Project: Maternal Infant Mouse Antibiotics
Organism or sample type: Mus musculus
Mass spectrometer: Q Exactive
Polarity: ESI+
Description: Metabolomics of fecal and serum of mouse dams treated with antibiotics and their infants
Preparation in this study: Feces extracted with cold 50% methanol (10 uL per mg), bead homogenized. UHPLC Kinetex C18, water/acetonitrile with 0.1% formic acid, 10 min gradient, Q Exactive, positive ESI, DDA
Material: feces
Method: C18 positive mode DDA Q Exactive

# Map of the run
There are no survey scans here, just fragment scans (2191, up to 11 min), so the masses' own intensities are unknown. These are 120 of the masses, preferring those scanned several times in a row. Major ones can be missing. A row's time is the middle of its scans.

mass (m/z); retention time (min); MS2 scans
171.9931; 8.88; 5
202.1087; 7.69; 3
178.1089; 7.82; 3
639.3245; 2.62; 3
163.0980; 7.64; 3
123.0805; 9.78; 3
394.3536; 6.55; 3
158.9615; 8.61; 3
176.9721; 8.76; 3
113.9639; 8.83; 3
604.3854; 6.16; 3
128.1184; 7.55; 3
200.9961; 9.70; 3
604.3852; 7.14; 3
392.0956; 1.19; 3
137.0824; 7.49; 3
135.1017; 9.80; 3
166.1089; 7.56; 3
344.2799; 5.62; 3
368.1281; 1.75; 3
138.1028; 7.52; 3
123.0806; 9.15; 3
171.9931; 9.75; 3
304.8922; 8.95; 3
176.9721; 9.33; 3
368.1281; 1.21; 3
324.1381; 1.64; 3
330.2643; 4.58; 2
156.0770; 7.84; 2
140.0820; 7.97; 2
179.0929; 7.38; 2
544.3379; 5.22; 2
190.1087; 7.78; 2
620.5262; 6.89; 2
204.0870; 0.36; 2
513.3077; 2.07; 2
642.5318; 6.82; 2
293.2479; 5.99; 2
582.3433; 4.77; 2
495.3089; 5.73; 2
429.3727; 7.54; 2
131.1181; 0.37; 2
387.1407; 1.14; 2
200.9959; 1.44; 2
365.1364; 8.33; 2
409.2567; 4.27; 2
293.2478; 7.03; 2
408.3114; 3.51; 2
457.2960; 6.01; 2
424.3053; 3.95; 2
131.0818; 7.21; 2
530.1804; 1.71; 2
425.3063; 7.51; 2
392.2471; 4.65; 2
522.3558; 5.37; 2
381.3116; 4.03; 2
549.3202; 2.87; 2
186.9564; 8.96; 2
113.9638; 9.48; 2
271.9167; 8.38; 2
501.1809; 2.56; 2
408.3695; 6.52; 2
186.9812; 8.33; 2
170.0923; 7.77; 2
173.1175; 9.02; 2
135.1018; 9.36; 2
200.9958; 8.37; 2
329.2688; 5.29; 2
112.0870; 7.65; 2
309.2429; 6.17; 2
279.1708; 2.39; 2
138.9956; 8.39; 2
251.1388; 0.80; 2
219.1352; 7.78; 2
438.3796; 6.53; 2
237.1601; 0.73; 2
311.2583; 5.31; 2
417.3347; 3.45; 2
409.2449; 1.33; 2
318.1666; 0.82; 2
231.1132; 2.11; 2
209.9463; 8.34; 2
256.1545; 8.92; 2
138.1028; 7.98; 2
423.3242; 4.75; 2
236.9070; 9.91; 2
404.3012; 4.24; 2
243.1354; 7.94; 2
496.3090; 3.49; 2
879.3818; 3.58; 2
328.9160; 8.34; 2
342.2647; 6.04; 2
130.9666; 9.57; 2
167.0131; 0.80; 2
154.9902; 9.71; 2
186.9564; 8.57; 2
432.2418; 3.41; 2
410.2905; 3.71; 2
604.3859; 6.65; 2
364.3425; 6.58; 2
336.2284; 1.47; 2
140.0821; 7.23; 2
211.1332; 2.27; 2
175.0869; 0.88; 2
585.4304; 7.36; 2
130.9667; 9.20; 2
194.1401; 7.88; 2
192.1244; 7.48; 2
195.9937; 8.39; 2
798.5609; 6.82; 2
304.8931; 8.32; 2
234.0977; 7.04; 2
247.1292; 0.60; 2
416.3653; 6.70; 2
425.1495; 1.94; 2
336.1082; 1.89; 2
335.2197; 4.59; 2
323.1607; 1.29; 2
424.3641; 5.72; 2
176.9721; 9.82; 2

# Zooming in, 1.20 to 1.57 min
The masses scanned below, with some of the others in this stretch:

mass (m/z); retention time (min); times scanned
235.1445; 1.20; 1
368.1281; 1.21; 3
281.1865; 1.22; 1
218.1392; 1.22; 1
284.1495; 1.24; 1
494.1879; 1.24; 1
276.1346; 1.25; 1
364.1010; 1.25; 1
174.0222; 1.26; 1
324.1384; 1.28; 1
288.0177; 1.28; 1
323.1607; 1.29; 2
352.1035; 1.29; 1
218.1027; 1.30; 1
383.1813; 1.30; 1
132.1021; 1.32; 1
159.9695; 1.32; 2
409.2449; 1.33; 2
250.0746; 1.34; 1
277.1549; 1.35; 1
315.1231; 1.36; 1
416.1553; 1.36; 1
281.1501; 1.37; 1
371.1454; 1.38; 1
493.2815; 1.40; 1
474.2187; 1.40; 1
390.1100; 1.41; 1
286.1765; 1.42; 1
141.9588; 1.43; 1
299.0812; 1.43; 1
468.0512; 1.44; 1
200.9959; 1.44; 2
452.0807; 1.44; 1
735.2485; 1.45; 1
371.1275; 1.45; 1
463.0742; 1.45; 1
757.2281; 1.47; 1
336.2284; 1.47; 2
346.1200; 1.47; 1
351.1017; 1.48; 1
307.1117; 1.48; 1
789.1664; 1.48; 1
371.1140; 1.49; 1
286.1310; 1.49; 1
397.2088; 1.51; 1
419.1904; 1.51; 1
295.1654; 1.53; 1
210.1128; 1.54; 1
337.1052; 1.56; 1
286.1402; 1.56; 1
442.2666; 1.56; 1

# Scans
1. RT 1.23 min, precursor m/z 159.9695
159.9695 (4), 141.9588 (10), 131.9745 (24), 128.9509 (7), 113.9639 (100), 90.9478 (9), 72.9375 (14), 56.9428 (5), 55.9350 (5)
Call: Likely inorganic or metal-containing ion.

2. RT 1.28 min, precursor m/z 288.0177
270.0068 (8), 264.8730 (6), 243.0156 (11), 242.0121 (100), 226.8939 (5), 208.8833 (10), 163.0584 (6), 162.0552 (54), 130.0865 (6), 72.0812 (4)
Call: C10H10NO7S+; most likely C10H9NO7S as [M+H]+. No structure assigned.

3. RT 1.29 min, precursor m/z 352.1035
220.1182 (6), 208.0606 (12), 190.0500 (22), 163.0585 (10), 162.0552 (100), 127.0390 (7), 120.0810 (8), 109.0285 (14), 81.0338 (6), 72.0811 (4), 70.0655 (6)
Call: The ion is C16H18NO8+. This ion alone may not settle the call.

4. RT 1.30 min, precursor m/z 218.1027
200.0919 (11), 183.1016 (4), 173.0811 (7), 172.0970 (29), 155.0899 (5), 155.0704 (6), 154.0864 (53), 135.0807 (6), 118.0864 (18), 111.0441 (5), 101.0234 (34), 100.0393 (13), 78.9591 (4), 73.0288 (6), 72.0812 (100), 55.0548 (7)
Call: Mass differences fit H2O to 200.0919, CH2O2 to 172.0970, CH2O2 + H2O to 154.0864. [M+H]+ of C9H15NO5, probably 2-(3-carboxypropanoylamino)-3-methylbutanoic acid, CC(C)C(NC(=O)CCC(=O)O)C(=O)O. Class: Carboxylic acids and derivatives.
Chance of each structure for C9H15NO5 [M+H]+: 70% 2-(3-carboxypropanoylamino)-3-methylbutanoic acid, CC(C)C(NC(=O)CCC(=O)O)C(=O)O; 30% not listed

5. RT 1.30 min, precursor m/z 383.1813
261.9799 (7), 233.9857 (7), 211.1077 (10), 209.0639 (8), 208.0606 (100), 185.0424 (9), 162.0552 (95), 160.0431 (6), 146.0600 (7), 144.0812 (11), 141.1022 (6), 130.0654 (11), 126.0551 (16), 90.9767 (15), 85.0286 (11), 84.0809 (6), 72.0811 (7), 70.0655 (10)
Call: Low-mass fragments fit 144.0812 C10H10N+, 130.0654 C9H8N+, 126.0551 C6H8NO2+, 85.0286 C4H5O2+, 70.0655 C4H8N+. Formula candidates: C18H27N2O7+ 0.16.

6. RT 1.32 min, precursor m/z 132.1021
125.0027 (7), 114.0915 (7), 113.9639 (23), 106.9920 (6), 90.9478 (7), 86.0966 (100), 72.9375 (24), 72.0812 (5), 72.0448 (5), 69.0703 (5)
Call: C6H14NO2+; most likely C6H13NO2 as [M+H]+. No structure assigned.
Chance of each structure for C6H13NO2 [M+H]+: 14% Leucine, CC(C)CC(N)C(=O)O; 12% Isoleucine, CCC(C)C(N)C(=O)O; 5% Norleucine, CCCCC(N)C(=O)O; 69% not listed

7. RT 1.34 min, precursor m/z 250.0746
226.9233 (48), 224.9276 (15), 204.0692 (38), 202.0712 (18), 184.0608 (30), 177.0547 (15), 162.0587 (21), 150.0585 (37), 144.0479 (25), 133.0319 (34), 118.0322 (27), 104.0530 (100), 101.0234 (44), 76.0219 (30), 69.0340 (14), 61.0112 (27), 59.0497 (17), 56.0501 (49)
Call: Mass differences fit CH2O2 to 204.0692, CH4S to 202.0712, C5H8O4 to 118.0322. Tentatively N-succinyl methionine, CSCCC(NC(=O)CCC(=O)O)C(=O)O (C9H15NO5S, [M+H]+).
Chance of each structure for C9H15NO5S [M+H]+: 70% N-succinyl methionine, CSCCC(NC(=O)CCC(=O)O)C(=O)O; 30% not listed

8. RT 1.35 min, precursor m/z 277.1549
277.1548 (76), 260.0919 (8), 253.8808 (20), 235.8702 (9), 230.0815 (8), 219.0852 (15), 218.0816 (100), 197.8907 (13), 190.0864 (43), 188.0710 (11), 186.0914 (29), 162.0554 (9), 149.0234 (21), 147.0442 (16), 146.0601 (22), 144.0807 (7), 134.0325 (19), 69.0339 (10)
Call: Mass differences fit C3H9N to 218.0816, C3H9NO2 to 186.0914. Ion formula probably C15H21N2O3+.

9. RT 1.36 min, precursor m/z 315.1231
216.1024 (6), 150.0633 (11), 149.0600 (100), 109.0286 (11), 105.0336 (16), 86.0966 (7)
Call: [M+H]+ of C18H18O5, probably Diethylene glycol dibenzoate, O=C(OCCOCCOC(=O)c1ccccc1)c1ccccc1.
Chance of each structure for C18H18O5 [M+H]+: 82% Diethylene glycol dibenzoate, O=C(OCCOCCOC(=O)c1ccccc1)c1ccccc1; 18% not listed

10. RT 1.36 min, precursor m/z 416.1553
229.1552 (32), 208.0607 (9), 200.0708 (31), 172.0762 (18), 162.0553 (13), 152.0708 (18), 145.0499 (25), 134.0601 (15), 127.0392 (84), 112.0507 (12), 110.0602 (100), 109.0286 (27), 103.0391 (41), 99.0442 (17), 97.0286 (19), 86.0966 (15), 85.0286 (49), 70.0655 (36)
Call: Assigned ions: 127.0392 C6H7O3+, 110.0602 C6H8NO+, 103.0391 C4H7O3+, 85.0286 C4H5O2+. C18H26NO10+; most likely C18H25NO10 as [M+H]+. No structure assigned. Class: Saccharolipids.
Chance of each structure for C18H25NO10 [M+H]+: 10% CC(O)(CC(=O)O)CC(=O)OCC1OC(Oc2ccc(N)cc2)C(O)C(O)C1O (in silico); 90% not listed

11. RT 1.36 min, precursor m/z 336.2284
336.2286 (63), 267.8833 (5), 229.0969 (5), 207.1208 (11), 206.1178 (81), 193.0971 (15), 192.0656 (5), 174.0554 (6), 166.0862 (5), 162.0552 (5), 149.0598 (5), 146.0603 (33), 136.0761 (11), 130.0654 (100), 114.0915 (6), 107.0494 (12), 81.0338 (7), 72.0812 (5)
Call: Fragment formulas: 206.1178 C12H16NO2+, 130.0654 C9H8N+. C18H30N3O3+; most likely C18H29N3O3 as [M+H]+. No structure assigned.
Chance of each structure for C18H29N3O3 [M+H]+: 18% CC(=O)NCCCCNCCCNC(=O)CCc1ccc(O)cc1 (in silico); 3% CC(=O)NCCCNCCCCNC(=O)CCc1ccc(O)cc1 (in silico); 79% not listed

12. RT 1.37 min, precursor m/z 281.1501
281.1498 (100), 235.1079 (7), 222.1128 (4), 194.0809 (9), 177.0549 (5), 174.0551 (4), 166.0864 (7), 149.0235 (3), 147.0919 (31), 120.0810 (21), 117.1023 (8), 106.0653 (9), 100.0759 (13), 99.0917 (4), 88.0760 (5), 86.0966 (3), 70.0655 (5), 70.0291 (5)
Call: Ion formula probably C14H21N2O4+.

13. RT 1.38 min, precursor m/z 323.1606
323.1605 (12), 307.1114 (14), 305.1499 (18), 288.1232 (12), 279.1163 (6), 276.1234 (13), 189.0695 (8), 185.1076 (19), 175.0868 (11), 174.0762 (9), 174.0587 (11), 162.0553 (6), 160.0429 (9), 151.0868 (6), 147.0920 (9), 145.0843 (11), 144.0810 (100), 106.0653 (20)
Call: C16H23N2O5+; most likely C16H22N2O5 as [M+H]+. No structure assigned.

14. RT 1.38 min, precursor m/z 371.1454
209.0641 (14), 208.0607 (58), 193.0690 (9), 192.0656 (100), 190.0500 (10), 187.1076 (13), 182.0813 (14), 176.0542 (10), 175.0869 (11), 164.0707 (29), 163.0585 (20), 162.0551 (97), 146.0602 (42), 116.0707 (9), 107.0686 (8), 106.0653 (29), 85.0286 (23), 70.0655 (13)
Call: C16H23N2O8+; most likely C16H19NO8 as [M+NH4]+. No structure assigned.

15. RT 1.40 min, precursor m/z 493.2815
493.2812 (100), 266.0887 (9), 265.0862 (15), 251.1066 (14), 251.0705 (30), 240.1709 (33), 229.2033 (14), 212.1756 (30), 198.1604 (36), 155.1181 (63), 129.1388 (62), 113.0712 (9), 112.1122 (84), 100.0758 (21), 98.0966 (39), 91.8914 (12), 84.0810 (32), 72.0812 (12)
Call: [M+H]+ of C28H36N4O4; a weak lead is O=C1C2c3cc(ccc3OC2c2ccc(O)cc2)C2CC(O)=NCCCN1CCCCNCCCN2 or something close to it.
Chance of each structure for C28H36N4O4 [M+H]+: 42% O=C1C2c3cc(ccc3OC2c2ccc(O)cc2)C2CC(O)=NCCCN1CCCCNCCCN2; 13% O=C1CC2NCCCNCCCCN(CCCN1)C(=O)C1c3c(cccc32)OC1c1ccc(O)cc1; 6% O=C1CC2NCCCNCCCCN(CCCN1)C(=O)C=Cc1ccc(O)c(c1)Oc1ccc2cc1; 39% not listed

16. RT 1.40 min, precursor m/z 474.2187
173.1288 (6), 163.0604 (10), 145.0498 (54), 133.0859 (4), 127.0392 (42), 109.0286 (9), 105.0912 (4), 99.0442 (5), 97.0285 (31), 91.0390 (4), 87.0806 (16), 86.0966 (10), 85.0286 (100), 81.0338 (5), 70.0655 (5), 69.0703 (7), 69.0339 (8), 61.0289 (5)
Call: C18H36NO13+; most likely C18H32O13 as [M+NH4]+. No structure assigned.

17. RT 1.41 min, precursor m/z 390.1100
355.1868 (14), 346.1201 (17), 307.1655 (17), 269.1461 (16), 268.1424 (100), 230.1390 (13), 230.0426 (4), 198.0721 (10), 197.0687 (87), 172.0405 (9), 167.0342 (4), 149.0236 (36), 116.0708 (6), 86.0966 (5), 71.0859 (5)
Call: Mass differences fit CO2 to 346.1201. [M+Na]+ of C16H21N3O5S; a weak lead is CC1(C)SC(C(NC(=O)C(N)c2ccccc2)C(=O)O)NC1C(=O)O or something close to it. Class: Carboxylic acids and derivatives.

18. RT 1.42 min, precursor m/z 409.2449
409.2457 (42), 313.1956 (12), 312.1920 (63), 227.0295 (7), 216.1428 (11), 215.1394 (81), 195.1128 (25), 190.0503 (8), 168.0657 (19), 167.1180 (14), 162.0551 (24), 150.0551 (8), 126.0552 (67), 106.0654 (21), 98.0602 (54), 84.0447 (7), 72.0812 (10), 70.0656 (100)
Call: C20H33N4O5+; most likely C20H32N4O5 as [M+H]+. No structure assigned.
Chance of each structure for C20H32N4O5 [M+H]+: 22% CC(C)C(NC(=O)C1CCCN1C(=O)C1CCCN1C(=O)C1CCCN1)C(=O)O (in silico); 78% not listed

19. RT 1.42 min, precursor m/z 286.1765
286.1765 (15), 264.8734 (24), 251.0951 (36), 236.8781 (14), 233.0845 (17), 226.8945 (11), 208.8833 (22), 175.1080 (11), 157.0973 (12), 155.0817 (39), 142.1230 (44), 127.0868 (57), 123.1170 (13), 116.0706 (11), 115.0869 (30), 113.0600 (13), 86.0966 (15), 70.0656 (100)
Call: C13H24N3O4+; most likely C13H23N3O4 as [M+H]+. No structure assigned.
Chance of each structure for C13H23N3O4 [M+H]+: 32% Gly-Pro-Ile, CCC(C)C(NC(=O)C1CCCN1C(=O)CN)C(=O)O; 12% Gly-Pro-Leu, CC(C)CC(NC(=O)C1CCCN1C(=O)CN)C(=O)O; 4% Pro-Gly-Ile, CCC(C)C(NC(=O)CNC(=O)C1CCCN1)C(=O)O; 52% not listed

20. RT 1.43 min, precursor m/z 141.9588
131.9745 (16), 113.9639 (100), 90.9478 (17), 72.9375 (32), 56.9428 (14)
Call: Likely inorganic or metal-containing ion.

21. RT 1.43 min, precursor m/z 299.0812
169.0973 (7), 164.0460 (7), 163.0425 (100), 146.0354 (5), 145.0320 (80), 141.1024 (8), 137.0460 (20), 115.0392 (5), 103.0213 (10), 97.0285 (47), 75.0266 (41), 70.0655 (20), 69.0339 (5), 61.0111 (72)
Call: Assigned ions: 163.0425 C6H11O3S+, 145.0320 C6H9O2S+, 137.0460 C5H5N4O+, 97.0285 C5H5O2+, 75.0266 C3H7S+, 61.0111 C2H5S+. Putatively 5'-Methylthioinosine (C11H14N4O4S, [M+H]+): c1nc(=O)c2ncn(C3OC(CSC)C(O)C3O)c2[nH]1

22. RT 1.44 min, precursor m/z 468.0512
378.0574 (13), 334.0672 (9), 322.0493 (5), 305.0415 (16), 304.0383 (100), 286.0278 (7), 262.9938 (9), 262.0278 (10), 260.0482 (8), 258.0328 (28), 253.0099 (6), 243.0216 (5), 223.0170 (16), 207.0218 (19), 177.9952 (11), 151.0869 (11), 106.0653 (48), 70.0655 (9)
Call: Low-mass fragments fit 151.0869 C8H11N2O+, 106.0653 C7H8N+, 70.0655 C4H8N+.

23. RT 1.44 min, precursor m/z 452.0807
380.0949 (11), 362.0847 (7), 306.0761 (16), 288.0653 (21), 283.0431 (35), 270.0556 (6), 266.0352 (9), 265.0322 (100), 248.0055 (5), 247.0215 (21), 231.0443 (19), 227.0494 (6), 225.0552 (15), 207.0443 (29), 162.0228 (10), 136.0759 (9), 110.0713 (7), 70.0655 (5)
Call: The ion is C17H19NNaO12+. This ion alone may not settle the call.

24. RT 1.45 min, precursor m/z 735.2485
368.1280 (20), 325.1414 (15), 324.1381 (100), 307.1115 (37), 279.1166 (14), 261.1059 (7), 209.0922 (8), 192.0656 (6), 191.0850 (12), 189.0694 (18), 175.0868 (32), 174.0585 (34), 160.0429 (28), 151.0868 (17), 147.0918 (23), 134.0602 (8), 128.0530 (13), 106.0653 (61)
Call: Ion formula probably C32H43N6O10S2+. Class: Carboxylic acids and derivatives.

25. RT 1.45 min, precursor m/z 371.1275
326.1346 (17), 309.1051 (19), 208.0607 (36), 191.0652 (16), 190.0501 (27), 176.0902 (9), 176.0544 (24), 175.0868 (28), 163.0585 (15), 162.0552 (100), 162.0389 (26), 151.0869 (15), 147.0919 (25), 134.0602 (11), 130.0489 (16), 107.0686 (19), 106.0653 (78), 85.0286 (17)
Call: Low-mass fragments fit 151.0869 C8H11N2O+, 147.0919 C9H11N2+, 106.0653 C7H8N+, 85.0286 C4H5O2+.

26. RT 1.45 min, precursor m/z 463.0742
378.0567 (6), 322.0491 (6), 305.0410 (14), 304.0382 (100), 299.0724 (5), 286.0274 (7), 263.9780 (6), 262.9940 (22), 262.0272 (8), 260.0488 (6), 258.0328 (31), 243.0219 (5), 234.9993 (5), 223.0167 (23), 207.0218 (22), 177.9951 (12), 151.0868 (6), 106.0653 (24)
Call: Low-mass fragments fit 151.0868 C8H11N2O+, 106.0653 C7H8N+.

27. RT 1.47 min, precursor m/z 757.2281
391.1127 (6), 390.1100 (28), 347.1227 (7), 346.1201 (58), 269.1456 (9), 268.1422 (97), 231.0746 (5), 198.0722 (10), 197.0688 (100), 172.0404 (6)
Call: Elutes with scan 17, and together they fit one molecule, C16H21N3O5S, as [M+Na]+ there and [2M+Na]+ here. So this ion is probably C32H42N6NaO10S2+.

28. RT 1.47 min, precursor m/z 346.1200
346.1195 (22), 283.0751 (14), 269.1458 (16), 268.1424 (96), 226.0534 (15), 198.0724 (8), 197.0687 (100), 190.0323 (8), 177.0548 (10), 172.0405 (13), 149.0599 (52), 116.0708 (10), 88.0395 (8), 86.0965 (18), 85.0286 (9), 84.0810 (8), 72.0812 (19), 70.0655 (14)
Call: Tentatively CC1(C)SC(CNC(=O)C(N)c2ccccc2)NC1C(=O)O (C15H21N3O3S, [M+Na]+). This ion alone may not settle the call.

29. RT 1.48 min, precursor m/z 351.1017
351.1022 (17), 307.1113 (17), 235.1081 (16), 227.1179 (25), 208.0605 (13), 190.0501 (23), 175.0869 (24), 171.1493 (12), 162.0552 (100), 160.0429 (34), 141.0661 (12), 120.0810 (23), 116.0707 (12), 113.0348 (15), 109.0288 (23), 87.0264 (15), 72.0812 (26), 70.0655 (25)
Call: Mass differences fit CO2 to 307.1113. Ion formula probably C16H19N2O5S+. This ion alone may not settle the call.

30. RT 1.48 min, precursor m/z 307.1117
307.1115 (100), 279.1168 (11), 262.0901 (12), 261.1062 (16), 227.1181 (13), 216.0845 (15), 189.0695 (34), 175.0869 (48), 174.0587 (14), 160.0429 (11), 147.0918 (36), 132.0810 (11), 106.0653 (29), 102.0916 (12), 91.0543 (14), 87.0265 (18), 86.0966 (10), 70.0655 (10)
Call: Fragments: 261.1062 C14H17N2OS+, 189.0695 C7H13N2O2S+, 175.0869 C10H11N2O+, 147.0918 C9H11N2+, 106.0653 C7H8N+, 87.0265 C4H7S+. Ion formula probably C15H19N2O3S+.

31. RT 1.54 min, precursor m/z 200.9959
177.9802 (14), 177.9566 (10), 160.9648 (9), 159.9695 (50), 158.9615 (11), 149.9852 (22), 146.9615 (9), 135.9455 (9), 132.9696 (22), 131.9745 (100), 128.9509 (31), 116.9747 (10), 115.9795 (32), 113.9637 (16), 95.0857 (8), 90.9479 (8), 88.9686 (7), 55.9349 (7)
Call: Likely inorganic or metal-containing ion.

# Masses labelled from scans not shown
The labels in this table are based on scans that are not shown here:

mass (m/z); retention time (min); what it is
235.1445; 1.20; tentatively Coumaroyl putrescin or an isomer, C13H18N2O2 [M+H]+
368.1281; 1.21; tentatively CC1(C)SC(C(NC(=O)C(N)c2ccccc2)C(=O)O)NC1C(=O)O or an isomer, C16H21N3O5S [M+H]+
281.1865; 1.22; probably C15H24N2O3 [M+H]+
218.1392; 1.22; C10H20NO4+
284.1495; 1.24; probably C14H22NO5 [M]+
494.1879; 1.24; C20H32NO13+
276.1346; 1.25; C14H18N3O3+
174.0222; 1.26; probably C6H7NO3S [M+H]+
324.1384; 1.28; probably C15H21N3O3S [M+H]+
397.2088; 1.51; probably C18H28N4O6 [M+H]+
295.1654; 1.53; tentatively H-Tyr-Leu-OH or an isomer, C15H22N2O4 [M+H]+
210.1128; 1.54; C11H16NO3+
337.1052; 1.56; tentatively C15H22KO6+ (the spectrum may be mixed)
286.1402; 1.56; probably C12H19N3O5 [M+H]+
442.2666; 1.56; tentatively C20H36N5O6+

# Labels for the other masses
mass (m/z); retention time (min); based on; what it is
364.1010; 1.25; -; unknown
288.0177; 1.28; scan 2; probably C10H9NO7S [M+H]+
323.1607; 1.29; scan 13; probably C16H22N2O5 [M+H]+
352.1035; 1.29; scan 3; probably C16H18NO8+
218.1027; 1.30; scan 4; likely 2-(3-carboxypropanoylamino)-3-methylbutanoic acid, C9H15NO5 [M+H]+
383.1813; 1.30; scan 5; unknown
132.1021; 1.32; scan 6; probably C6H13NO2 [M+H]+
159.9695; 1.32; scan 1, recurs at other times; probably an inorganic or metal-containing ion (perhaps background, or a peak's tail)
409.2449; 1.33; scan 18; probably C20H32N4O5 [M+H]+
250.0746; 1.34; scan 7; tentatively N-succinyl methionine, C9H15NO5S [M+H]+
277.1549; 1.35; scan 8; tentatively C15H21N2O3+
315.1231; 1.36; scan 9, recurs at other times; likely Diethylene glycol dibenzoate, C18H18O5 [M+H]+, usually a lab contaminant (perhaps background, or a peak's tail)
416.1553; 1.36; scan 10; probably C18H25NO10 [M+H]+
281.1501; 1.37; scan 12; tentatively C14H21N2O4+
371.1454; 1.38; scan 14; probably C16H19NO8 [M+NH4]+
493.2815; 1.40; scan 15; tentatively O=C1C2c3cc(ccc3OC2c2ccc(O)cc2)C2CC(O)=NCCCN1CCCCNCCCN2 or an isomer, C28H36N4O4 [M+H]+
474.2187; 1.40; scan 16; probably C18H32O13 [M+NH4]+
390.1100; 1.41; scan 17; tentatively CC1(C)SC(C(NC(=O)C(N)c2ccccc2)C(=O)O)NC1C(=O)O or an isomer, C16H21N3O5S [M+Na]+
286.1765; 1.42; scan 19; probably C13H23N3O4 [M+H]+
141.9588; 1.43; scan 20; probably an inorganic or metal-containing ion
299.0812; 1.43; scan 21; putatively 5'-Methylthioinosine, C11H14N4O4S [M+H]+
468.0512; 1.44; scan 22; unknown
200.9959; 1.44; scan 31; probably an inorganic or metal-containing ion
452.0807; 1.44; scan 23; probably C17H19NNaO12+
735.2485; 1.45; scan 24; tentatively C32H43N6O10S2+
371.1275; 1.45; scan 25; unknown
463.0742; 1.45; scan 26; unknown
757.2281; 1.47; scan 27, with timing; probably [2M+Na]+ of the molecule that gives 390.1100 (C16H21N3O5S)
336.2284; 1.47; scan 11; probably C18H29N3O3 [M+H]+
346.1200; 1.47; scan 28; tentatively CC1(C)SC(CNC(=O)C(N)c2ccccc2)NC1C(=O)O, C15H21N3O3S [M+Na]+
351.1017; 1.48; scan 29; tentatively C16H19N2O5S+
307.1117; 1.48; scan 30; tentatively C15H19N2O3S+
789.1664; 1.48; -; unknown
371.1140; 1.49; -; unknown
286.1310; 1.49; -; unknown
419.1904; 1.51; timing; probably [M+Na]+ of the molecule that gives 397.2088 (C18H28N4O6)

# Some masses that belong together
- At 1.41 min, 2 masses probably come from one molecule, tentatively CC1(C)SC(C(NC(=O)C(N)c2ccccc2)C(=O)O)NC1C(=O)O or an isomer (C16H21N3O5S): 390.1100 [M+Na]+ and 757.2281 [2M+Na]+.
- At 1.51 min, 2 masses probably come from one molecule, C18H28N4O6: 397.2088 [M+H]+ and 419.1904 [M+Na]+.